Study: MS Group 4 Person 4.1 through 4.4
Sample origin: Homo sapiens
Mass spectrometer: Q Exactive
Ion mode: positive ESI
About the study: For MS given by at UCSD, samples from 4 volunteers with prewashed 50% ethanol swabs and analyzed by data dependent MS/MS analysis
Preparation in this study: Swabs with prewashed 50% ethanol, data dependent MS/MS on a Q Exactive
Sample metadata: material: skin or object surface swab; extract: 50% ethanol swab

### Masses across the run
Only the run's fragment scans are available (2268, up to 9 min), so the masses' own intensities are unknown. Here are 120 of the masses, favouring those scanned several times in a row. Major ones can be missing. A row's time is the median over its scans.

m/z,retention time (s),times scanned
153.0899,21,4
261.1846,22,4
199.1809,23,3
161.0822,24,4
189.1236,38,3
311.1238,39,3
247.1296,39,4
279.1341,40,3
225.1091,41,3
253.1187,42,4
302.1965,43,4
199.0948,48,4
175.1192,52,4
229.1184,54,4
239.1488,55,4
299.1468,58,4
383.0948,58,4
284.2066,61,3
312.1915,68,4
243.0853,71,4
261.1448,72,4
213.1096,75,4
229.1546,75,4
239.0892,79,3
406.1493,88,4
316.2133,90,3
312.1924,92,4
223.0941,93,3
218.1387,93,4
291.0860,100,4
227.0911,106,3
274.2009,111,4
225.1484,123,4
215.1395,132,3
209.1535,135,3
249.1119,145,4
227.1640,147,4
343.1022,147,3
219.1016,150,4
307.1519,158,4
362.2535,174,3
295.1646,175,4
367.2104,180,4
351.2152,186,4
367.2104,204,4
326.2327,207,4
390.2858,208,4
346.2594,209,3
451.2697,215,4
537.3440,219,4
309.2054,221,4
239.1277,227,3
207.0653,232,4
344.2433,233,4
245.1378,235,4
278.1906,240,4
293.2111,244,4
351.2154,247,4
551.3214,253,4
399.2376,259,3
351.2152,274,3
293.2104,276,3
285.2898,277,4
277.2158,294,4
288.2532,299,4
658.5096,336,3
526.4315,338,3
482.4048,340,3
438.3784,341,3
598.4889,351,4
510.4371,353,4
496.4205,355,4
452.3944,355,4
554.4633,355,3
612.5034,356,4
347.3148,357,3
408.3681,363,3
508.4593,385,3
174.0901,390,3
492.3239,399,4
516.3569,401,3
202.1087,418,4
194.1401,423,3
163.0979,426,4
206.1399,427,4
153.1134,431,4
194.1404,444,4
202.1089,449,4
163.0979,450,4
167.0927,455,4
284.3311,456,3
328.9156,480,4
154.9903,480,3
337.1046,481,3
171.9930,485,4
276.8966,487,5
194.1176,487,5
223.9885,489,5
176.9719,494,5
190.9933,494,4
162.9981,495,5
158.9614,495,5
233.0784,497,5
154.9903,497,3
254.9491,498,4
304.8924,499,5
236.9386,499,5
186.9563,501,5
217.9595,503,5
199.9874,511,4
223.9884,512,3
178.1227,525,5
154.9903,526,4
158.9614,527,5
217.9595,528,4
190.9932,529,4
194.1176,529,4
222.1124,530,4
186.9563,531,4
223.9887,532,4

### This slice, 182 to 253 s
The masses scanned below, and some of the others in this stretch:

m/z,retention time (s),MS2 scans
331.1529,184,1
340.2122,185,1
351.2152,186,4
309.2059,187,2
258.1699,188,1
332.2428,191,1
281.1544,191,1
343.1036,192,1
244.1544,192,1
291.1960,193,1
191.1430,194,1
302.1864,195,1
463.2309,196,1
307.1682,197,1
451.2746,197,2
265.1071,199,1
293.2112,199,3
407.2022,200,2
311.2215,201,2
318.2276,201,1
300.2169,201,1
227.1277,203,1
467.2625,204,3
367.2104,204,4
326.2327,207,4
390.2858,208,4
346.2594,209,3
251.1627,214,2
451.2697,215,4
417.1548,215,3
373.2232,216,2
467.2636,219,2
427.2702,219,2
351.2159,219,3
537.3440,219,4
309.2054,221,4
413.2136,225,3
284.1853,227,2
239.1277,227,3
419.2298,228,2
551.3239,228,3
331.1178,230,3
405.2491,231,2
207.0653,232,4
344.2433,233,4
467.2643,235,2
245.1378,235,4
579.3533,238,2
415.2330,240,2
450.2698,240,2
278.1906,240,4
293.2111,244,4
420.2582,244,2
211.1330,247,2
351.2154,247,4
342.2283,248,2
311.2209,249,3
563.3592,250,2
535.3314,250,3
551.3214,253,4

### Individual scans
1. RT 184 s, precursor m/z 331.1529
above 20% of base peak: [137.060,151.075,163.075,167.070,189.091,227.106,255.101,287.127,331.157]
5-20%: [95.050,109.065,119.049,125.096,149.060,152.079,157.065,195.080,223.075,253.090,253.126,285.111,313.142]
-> Ion C19H23O5+, likely [M+H]+ of C19H22O5; structure open.
Peak formulas, by exact mass:
  95.050: C6H7O+
  109.065: C7H9O+
  119.049: C8H7O+
  125.096: C8H13O+
  137.060: C8H9O2+ loss of C11H14O3
  149.060: C9H9O2+ loss of C10H14O3
  151.075: C9H11O2+ loss of C10H12O3
  157.065: C11H9O+ loss of C8H14O4
  163.075: C10H11O2+ loss of C9H12O3
  167.070: C9H11O3+ loss of C10H12O2
  189.091: C12H13O2+ loss of C7H10O3
  195.080: C14H11O+ loss of C5H12O4
  227.106: C15H15O2+ loss of C4H8O3
  255.101: C16H15O3+ loss of C3H8O2
  285.111: C17H17O4+ loss of C2H6O
  287.127: C17H19O4+ loss of C2H4O
  331.157: C19H23O5+ (precursor)

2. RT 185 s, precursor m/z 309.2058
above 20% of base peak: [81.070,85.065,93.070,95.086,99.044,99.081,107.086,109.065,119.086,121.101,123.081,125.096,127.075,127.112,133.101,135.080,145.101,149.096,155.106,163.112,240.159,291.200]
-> Ion formula C18H29O4+; adduct and structure open.
Peak formulas, by exact mass:
  81.070: C6H9+
  85.065: C5H9O+
  93.070: C7H9+
  95.086: C7H11+
  99.044: C5H7O2+
  99.081: C6H11O+
  107.086: C8H11+
  109.065: C7H9O+
  119.086: C9H11+ loss of C9H18O4
  121.101: C9H13+ loss of C9H16O4
  123.081: C8H11O+ loss of C10H18O3
  125.096: C8H13O+ loss of C10H16O3
  127.075: C7H11O2+ loss of C11H18O2
  127.112: C8H15O+ loss of C10H14O3
  133.101: C10H13+ loss of C8H16O4
  135.080: C9H11O+ loss of C9H18O3
  145.101: C11H13+ loss of C7H16O4
  149.096: C10H13O+ loss of C8H16O3
  155.106: C9H15O2+ loss of C9H14O2
  163.112: C11H15O+ loss of C7H14O3

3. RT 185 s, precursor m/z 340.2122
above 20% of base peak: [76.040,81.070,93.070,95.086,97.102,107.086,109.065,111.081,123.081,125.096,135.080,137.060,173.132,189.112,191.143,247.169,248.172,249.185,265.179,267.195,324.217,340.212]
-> Best ion formula, uncertain: C18H30NO5+.
Peak formulas, by exact mass:
  76.040: C2H6NO2+
  81.070: C6H9+
  93.070: C7H9+
  95.086: C7H11+
  97.102: C7H13+
  107.086: C8H11+
  109.065: C7H9O+
  111.081: C7H11O+
  123.081: C8H11O+
  125.096: C8H13O+
  135.080: C9H11O+
  137.060: C8H9O2+
  173.132: C13H17+ loss of C5H13NO5
  189.112: C9H17O4+ loss of C9H13NO
  191.143: C13H19O+ loss of C5H11NO4
  247.169: C16H23O2+ loss of C2H7NO3
  249.185: C16H25O2+ loss of C2H5NO3
  265.179: C16H25O3+ loss of C2H5NO2
  267.195: C16H27O3+ loss of C2H3NO2
  340.212: C18H30NO5+ (precursor)

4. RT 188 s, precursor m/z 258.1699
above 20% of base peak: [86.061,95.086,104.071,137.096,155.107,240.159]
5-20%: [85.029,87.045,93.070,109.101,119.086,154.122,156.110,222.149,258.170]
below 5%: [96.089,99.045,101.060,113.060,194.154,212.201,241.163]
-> Ion C13H24NO4+, likely [M+H]+ of C13H23NO4; structure open.
Peak formulas, by exact mass:
  85.029: C4H5O2+ loss of C9H19NO2
  86.061: C4H8NO+ loss of C9H16O3
  87.045: C4H7O2+ loss of C9H17NO2
  93.070: C7H9+ loss of C6H15NO4
  95.086: C7H11+ loss of C6H13NO4
  104.071: C4H10NO2+ loss of C9H14O2
  109.101: C8H13+ loss of C5H11NO4
  119.086: C9H11+
  137.096: C9H13O+ loss of C4H11NO3
  154.122: C9H16NO+ loss of C4H8O3
  155.107: C9H15O2+ loss of C4H9NO2
  222.149: C13H20NO2+ loss of 2 H2O
  240.159: C13H22NO3+ loss of H2O
  258.170: C13H24NO4+ (precursor)

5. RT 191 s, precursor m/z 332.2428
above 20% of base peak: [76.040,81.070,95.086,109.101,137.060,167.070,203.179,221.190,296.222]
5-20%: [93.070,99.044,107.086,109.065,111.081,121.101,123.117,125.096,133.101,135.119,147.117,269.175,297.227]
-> Ion C17H34NO5+, likely [M+H]+ of C17H33NO5; structure open.
Peak formulas, by exact mass:
  76.040: C2H6NO2+
  81.070: C6H9+
  93.070: C7H9+
  95.086: C7H11+
  99.044: C5H7O2+
  107.086: C8H11+
  109.065: C7H9O+
  109.101: C8H13+
  111.081: C7H11O+
  121.101: C9H13+
  123.117: C9H15+
  125.096: C8H13O+
  133.101: C10H13+
  137.060: C8H9O2+
  147.117: C11H15+
  167.070: C9H11O3+
  203.179: C15H23+
  221.190: C15H25O+
  269.175: C15H25O4+
  296.222: C17H30NO3+ loss of 2 H2O

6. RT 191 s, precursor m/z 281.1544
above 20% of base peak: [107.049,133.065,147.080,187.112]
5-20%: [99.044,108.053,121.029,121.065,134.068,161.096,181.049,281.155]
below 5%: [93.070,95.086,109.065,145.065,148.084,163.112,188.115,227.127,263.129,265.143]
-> Ion formula C19H21O2+; adduct and structure open.
Peak formulas, by exact mass:
  99.044: C5H7O2+ loss of C14H14
  107.049: C7H7O+ loss of C12H14O
  121.029: C7H5O2+ loss of C12H16
  121.065: C8H9O+ loss of C11H12O
  133.065: C9H9O+ loss of C10H12O
  147.080: C10H11O+ loss of C9H10O
  161.096: C11H13O+ loss of C8H8O
  187.112: C13H15O+ loss of C6H6O
  281.155: C19H21O2+ (precursor)

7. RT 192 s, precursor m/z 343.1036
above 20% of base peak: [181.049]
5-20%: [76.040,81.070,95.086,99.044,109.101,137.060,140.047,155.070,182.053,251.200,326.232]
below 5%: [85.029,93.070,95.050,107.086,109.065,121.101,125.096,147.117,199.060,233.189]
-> Ion formula C15H19O9+; adduct and structure open.
Peak formulas, by exact mass:
  81.070: C6H9+
  85.029: C4H5O2+
  95.086: C7H11+
  99.044: C5H7O2+
  107.086: C8H11+
  109.065: C7H9O+
  109.101: C8H13+
  121.101: C9H13+
  125.096: C8H13O+
  137.060: C8H9O2+
  155.070: C8H11O3+ loss of C7H8O6
  181.049: C9H9O4+ loss of C6H10O5
  199.060: C9H11O5+ loss of C6H8O4

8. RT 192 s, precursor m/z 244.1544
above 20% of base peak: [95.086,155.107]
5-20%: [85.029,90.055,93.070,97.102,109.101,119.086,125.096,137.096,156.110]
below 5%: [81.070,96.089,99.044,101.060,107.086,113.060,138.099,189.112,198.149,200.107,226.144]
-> Ion formula C12H22NO4+; adduct and structure open.
Peak formulas, by exact mass:
  85.029: C4H5O2+ loss of C8H17NO2
  90.055: C3H8NO2+ loss of C9H14O2
  93.070: C7H9+ loss of C5H13NO4
  95.086: C7H11+ loss of C5H11NO4
  97.102: C7H13+ loss of C5H9NO4
  109.101: C8H13+ loss of C4H9NO4
  119.086: C9H11+
  125.096: C8H13O+ loss of C4H9NO3
  137.096: C9H13O+ loss of C3H9NO3
  155.107: C9H15O2+ loss of C3H7NO2
  189.112: C9H17O4+ loss of C3H5N

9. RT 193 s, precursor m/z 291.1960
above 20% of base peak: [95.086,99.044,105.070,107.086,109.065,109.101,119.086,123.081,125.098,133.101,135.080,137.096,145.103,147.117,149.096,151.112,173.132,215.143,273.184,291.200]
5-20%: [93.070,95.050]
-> Ion formula C18H27O3+; adduct and structure open.
Peak formulas, by exact mass:
  93.070: C7H9+ loss of C11H18O3
  95.050: C6H7O+ loss of C12H20O2
  95.086: C7H11+ loss of C11H16O3
  99.044: C5H7O2+ loss of C13H20O
  105.070: C8H9+ loss of C10H18O3
  107.086: C8H11+ loss of C10H16O3
  109.065: C7H9O+ loss of C11H18O2
  109.101: C8H13+ loss of C10H14O3
  119.086: C9H11+ loss of C9H16O3
  123.081: C8H11O+ loss of C10H16O2
  133.101: C10H13+ loss of C8H14O3
  135.080: C9H11O+ loss of C9H16O2
  137.096: C9H13O+ loss of C9H14O2
  147.117: C11H15+ loss of C7H12O3
  149.096: C10H13O+ loss of C8H14O2
  151.112: C10H15O+ loss of C8H12O2
  173.132: C13H17+ loss of C5H10O3
  215.143: C15H19O+ loss of C3H8O2
  273.184: C18H25O2+ loss of H2O

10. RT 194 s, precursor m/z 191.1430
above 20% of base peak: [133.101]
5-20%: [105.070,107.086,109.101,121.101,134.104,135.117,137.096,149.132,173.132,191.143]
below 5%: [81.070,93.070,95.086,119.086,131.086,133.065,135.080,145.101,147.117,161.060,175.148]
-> Ion formula C13H19O+; adduct and structure open.
Ranked candidates:
  CC1=CC(=O)CC(C)(C)C1C=CC(C)O as [M+H-H2O]+, p=4%
  4-(2,6,6-Trimethylcyclohexa-1,3-dienyl)but-3-en-2-one, CC(=O)C=CC1=C(C)C=CCC1(C)C as [M+H]+, p=4%
  CC(=O)C=CC1C(C)=CCC(O)C1(C)C as [M+H-H2O]+, p=4%
  Megastigmatrienone, C=CC=CC1C(C)=CC(=O)CC1(C)C as [M+H]+, p=3%
  something else, p=85%
Peak formulas, by exact mass:
  105.070: C8H9+ loss of C5H10O
  107.086: C8H11+ loss of C5H8O
  109.101: C8H13+ loss of C5H6O
  119.086: C9H11+ loss of C4H8O
  121.101: C9H13+ loss of C4H6O
  133.101: C10H13+ loss of C3H6O
  135.080: C9H11O+ loss of C4H8
  135.117: C10H15+ loss of C3H4O
  137.096: C9H13O+ loss of C4H6
  149.132: C11H17+ loss of C2H2O
  173.132: C13H17+ loss of H2O
  191.143: C13H19O+ (precursor)

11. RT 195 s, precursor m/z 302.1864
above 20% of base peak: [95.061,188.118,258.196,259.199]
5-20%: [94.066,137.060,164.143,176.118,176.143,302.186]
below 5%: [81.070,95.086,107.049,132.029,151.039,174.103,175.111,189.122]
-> C17H24N3O2+ fits the precursor's mass; [M+H]+ of C17H23N3O2. Structure not assigned.
Peak formulas, by exact mass:
  94.066: C6H8N+
  95.061: C5H7N2+
  137.060: C8H9O2+ loss of C9H15N3
  164.143: C11H18N+ loss of C6H6N2O2
  176.118: C10H14N3+ loss of C7H10O2
  176.143: C12H18N+ loss of C5H6N2O2
  188.118: C11H14N3+ loss of C6H10O2
  258.196: C16H24N3+ loss of CO2
  302.186: C17H24N3O2+ (precursor)

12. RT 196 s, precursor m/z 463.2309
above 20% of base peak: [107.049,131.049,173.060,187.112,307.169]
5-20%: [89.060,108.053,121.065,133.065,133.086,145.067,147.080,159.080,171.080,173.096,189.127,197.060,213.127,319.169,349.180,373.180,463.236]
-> C25H34O8, [M+H]+: 2-[1,7-bis(4-hydroxyphenyl)heptan-3-yloxy]-6-(hydroxymethyl)oxane-3,4,5-triol or an isomer (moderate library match). OCC1OC(OC(CCCCc2ccc(O)cc2)CCc2ccc(O)cc2)C(O)C(O)C1O. (Phenylpropanoids and polyketides > Diarylheptanoids).
Peak formulas, by exact mass:
  107.049: C7H7O+
  121.065: C8H9O+
  131.049: C9H7O+
  133.065: C9H9O+
  147.080: C10H11O+
  159.080: C11H11O+
  171.080: C12H11O+
  173.060: C11H9O2+
  173.096: C12H13O+
  187.112: C13H15O+
  189.127: C13H17O+
  197.060: C13H9O2+
  213.127: C15H17O+
  319.169: C22H23O2+
  349.180: C23H25O3+
  373.180: C25H25O3+
  463.236: C25H35O8+ (precursor)

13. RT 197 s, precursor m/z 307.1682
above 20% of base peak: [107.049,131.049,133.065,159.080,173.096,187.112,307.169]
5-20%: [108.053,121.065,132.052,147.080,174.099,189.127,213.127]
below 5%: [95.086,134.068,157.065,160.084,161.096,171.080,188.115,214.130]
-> Ion formula C21H23O2+; adduct and structure open.
Peak formulas, by exact mass:
  107.049: C7H7O+
  121.065: C8H9O+ loss of C13H14O
  131.049: C9H7O+ loss of C12H16O
  133.065: C9H9O+ loss of C12H14O
  147.080: C10H11O+ loss of C11H12O
  159.080: C11H11O+ loss of C10H12O
  173.096: C12H13O+ loss of C9H10O
  187.112: C13H15O+ loss of C8H8O
  189.127: C13H17O+ loss of C8H6O
  213.127: C15H17O+ loss of C6H6O
  307.169: C21H23O2+ (precursor)

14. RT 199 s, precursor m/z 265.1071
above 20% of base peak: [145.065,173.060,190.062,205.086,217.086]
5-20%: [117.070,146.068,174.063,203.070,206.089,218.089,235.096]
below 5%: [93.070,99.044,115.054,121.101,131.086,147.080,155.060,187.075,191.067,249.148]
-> Ion formula C14H17O5+; adduct and structure open.
Peak formulas, by exact mass:
  99.044: C5H7O2+ loss of C9H10O3
  117.070: C9H9+ loss of C5H8O5
  145.065: C10H9O+ loss of C4H8O4
  173.060: C11H9O2+ loss of C3H8O3
  190.062: C11H10O3+•
  203.070: C12H11O3+ loss of C2H6O2
  205.086: C12H13O3+ loss of C2H4O2
  217.086: C13H13O3+ loss of CH4O2
  235.096: C13H15O4+ loss of CH2O

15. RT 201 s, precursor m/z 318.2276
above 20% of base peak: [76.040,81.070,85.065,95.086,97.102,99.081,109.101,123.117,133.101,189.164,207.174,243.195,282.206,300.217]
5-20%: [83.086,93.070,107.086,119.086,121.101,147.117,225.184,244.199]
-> Ion C16H32NO5+, likely [M+H]+ of C16H31NO5; structure open. Class: Carboxylic acids and derivatives.
Peak formulas, by exact mass:
  76.040: C2H6NO2+
  81.070: C6H9+
  83.086: C6H11+
  85.065: C5H9O+
  93.070: C7H9+
  95.086: C7H11+
  97.102: C7H13+
  99.081: C6H11O+
  107.086: C8H11+
  109.101: C8H13+
  119.086: C9H11+
  121.101: C9H13+
  123.117: C9H15+ loss of C7H17NO5
  133.101: C10H13+
  147.117: C11H15+
  189.164: C14H21+
  207.174: C14H23O+
  225.184: C14H25O2+ loss of C2H7NO3
  243.195: C14H27O3+ loss of C2H5NO2
  282.206: C16H28NO3+ loss of 2 H2O
  300.217: C16H30NO4+ loss of H2O

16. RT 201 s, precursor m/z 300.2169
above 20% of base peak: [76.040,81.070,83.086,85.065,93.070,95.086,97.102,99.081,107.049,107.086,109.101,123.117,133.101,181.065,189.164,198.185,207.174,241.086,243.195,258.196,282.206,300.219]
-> Appears at about the same time as scan 15, and together they fit one molecule, C16H31NO5, as [M+H]+ there and [M+H-H2O]+ here. So this ion is probably C16H30NO4+.
Peak formulas, by exact mass:
  76.040: C2H6NO2+
  81.070: C6H9+
  83.086: C6H11+
  85.065: C5H9O+
  93.070: C7H9+
  95.086: C7H11+
  97.102: C7H13+
  99.081: C6H11O+
  107.049: C7H7O+
  107.086: C8H11+ loss of C8H19NO4
  109.101: C8H13+ loss of C8H17NO4
  123.117: C9H15+ loss of C7H15NO4
  133.101: C10H13+
  189.164: C14H21+
  198.185: C12H24NO+ loss of C4H6O3
  207.174: C14H23O+ loss of C2H7NO3
  243.195: C14H27O3+ loss of C2H3NO
  282.206: C16H28NO3+ loss of H2O
  300.219: C16H30NO4+ (precursor)

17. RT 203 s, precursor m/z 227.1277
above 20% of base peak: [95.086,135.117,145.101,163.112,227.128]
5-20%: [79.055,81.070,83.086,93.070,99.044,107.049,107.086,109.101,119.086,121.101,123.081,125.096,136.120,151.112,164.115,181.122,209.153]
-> Ion formula C12H19O4+; adduct and structure open.
Peak formulas, by exact mass:
  79.055: C6H7+ loss of C6H12O4
  81.070: C6H9+ loss of C6H10O4
  83.086: C6H11+ loss of C6H8O4
  93.070: C7H9+ loss of C5H10O4
  95.086: C7H11+ loss of C5H8O4
  99.044: C5H7O2+ loss of C7H12O2
  107.049: C7H7O+ loss of C5H12O3
  107.086: C8H11+ loss of C4H8O4
  109.101: C8H13+ loss of C4H6O4
  119.086: C9H11+ loss of C3H8O4
  121.101: C9H13+ loss of C3H6O4
  123.081: C8H11O+ loss of C4H8O3
  125.096: C8H13O+ loss of C4H6O3
  135.117: C10H15+ loss of C2H4O4
  145.101: C11H13+
  151.112: C10H15O+ loss of C2H4O3
  163.112: C11H15O+ loss of CH2O2 + H2O
  181.122: C11H17O2+ loss of CH2O2
  227.128: C12H19O4+ (precursor)

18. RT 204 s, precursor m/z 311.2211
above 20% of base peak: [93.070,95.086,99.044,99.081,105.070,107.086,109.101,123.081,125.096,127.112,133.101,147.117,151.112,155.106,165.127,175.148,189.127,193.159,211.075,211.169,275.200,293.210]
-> Ion formula C18H31O4+; adduct and structure open.
Peak formulas, by exact mass:
  93.070: C7H9+
  95.086: C7H11+
  99.044: C5H7O2+
  99.081: C6H11O+
  105.070: C8H9+
  107.086: C8H11+
  109.101: C8H13+
  123.081: C8H11O+ loss of C10H20O3
  125.096: C8H13O+ loss of C10H18O3
  127.112: C8H15O+ loss of C10H16O3
  133.101: C10H13+ loss of C8H18O4
  147.117: C11H15+ loss of C7H16O4
  151.112: C10H15O+ loss of C8H16O3
  155.106: C9H15O2+ loss of C9H16O2
  165.127: C11H17O+ loss of C7H14O3
  175.148: C13H19+ loss of C5H12O4
  193.159: C13H21O+ loss of C5H10O3
  211.169: C13H23O2+ loss of C5H8O2
  275.200: C18H27O2+ loss of 2 H2O
  293.210: C18H29O3+ loss of H2O

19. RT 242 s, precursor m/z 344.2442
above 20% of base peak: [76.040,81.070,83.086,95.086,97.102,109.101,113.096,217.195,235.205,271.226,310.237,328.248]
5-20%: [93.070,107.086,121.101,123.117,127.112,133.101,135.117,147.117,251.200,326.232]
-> Best ion formula, uncertain: C18H34NO5+.
Peak formulas, by exact mass:
  76.040: C2H6NO2+
  81.070: C6H9+
  83.086: C6H11+
  93.070: C7H9+
  95.086: C7H11+
  97.102: C7H13+
  107.086: C8H11+
  109.101: C8H13+
  113.096: C7H13O+
  121.101: C9H13+
  123.117: C9H15+
  127.112: C8H15O+
  133.101: C10H13+
  135.117: C10H15+
  147.117: C11H15+
  217.195: C16H25+
  235.205: C16H27O+ loss of C2H7NO4
  251.200: C16H27O2+ loss of C2H7NO3
  271.226: C16H31O3+ loss of C2H3NO2
  326.232: C18H32NO4+ loss of H2O

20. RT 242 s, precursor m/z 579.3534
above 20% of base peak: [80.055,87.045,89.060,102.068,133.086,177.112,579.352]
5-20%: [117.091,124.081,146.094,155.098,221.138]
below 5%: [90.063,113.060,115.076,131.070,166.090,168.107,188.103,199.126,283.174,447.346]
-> Best ion formula, uncertain: C32H51O9+. A better scan would help confirm this.
Peak formulas, by exact mass:
  87.045: C4H7O2+
  117.091: C6H13O2+
  131.070: C6H11O3+
  283.174: C12H27O7+
  579.352: C32H51O9+ (precursor)

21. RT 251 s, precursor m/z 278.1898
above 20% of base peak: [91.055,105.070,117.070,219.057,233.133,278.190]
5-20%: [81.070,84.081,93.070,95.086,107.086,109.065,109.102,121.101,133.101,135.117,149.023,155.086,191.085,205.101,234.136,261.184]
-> Ion formula C20H24N+; adduct and structure open.
Peak formulas, by exact mass:
  81.070: C6H9+ loss of C14H15N
  84.081: C5H10N+ loss of C15H14
  91.055: C7H7+ loss of C13H17N
  93.070: C7H9+ loss of C13H15N
  95.086: C7H11+ loss of C13H13N
  105.070: C8H9+ loss of C12H15N
  107.086: C8H11+ loss of C12H13N
  109.102: C8H13+ loss of C12H11N
  117.070: C9H9+ loss of C11H15N
  121.101: C9H13+ loss of C11H11N
  133.101: C10H13+ loss of C10H11N
  135.117: C10H15+ loss of C10H9N
  155.086: C12H11+ loss of C8H13N
  191.085: C15H11+ loss of C5H13N
  205.101: C16H13+ loss of C4H11N
  233.133: C18H17+ loss of C2H7N
  278.190: C20H24N+ (precursor)

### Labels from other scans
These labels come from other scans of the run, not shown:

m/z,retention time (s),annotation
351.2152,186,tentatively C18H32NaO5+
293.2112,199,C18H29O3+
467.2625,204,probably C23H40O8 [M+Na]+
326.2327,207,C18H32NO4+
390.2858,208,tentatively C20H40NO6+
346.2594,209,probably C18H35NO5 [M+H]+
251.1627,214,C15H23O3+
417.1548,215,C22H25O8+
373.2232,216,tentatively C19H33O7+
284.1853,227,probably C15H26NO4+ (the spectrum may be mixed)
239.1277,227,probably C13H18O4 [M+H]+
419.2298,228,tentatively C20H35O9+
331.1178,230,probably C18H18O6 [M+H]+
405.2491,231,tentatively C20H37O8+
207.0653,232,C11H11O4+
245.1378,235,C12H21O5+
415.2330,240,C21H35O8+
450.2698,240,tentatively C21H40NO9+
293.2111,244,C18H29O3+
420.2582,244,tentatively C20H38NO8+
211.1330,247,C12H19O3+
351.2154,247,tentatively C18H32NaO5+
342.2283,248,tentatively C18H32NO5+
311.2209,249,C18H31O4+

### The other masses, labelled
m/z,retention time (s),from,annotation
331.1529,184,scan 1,probably C19H22O5 [M+H]+
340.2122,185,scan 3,tentatively C18H30NO5+
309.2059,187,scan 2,C18H29O4+
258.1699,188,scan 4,probably C13H23NO4 [M+H]+
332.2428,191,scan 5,probably C17H33NO5 [M+H]+
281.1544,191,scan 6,C19H21O2+
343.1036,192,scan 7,C15H19O9+
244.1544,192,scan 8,C12H22NO4+
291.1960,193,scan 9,C18H27O3+
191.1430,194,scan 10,C13H19O+
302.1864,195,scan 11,probably C17H23N3O2 [M+H]+
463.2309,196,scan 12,"tentatively 2-[1,7-bis(4-hydroxyphenyl)heptan-3-yloxy]-6-(hydroxymethyl)oxane-3,4,5-triol or an isomer, C25H34O8 [M+H]+"
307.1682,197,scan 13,C21H23O2+
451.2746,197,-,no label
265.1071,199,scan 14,C14H17O5+
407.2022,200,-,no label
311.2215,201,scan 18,C18H31O4+
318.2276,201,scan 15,probably C16H31NO5 [M+H]+
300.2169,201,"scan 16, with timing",probably [M+H-H2O]+ of the molecule that gives 318.2276 (C16H31NO5)
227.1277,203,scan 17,C12H19O4+
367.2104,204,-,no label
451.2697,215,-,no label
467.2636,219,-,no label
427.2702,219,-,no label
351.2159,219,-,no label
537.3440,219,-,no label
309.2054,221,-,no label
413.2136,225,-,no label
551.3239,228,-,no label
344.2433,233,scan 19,tentatively C18H34NO5+
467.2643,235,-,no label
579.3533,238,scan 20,tentatively C32H51O9+
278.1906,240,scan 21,C20H24N+
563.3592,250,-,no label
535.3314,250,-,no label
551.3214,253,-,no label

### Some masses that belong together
- At 201 s, 2 masses probably come from one molecule, C16H31NO5: 318.2276 [M+H]+ and 300.2169 [M+H-H2O]+.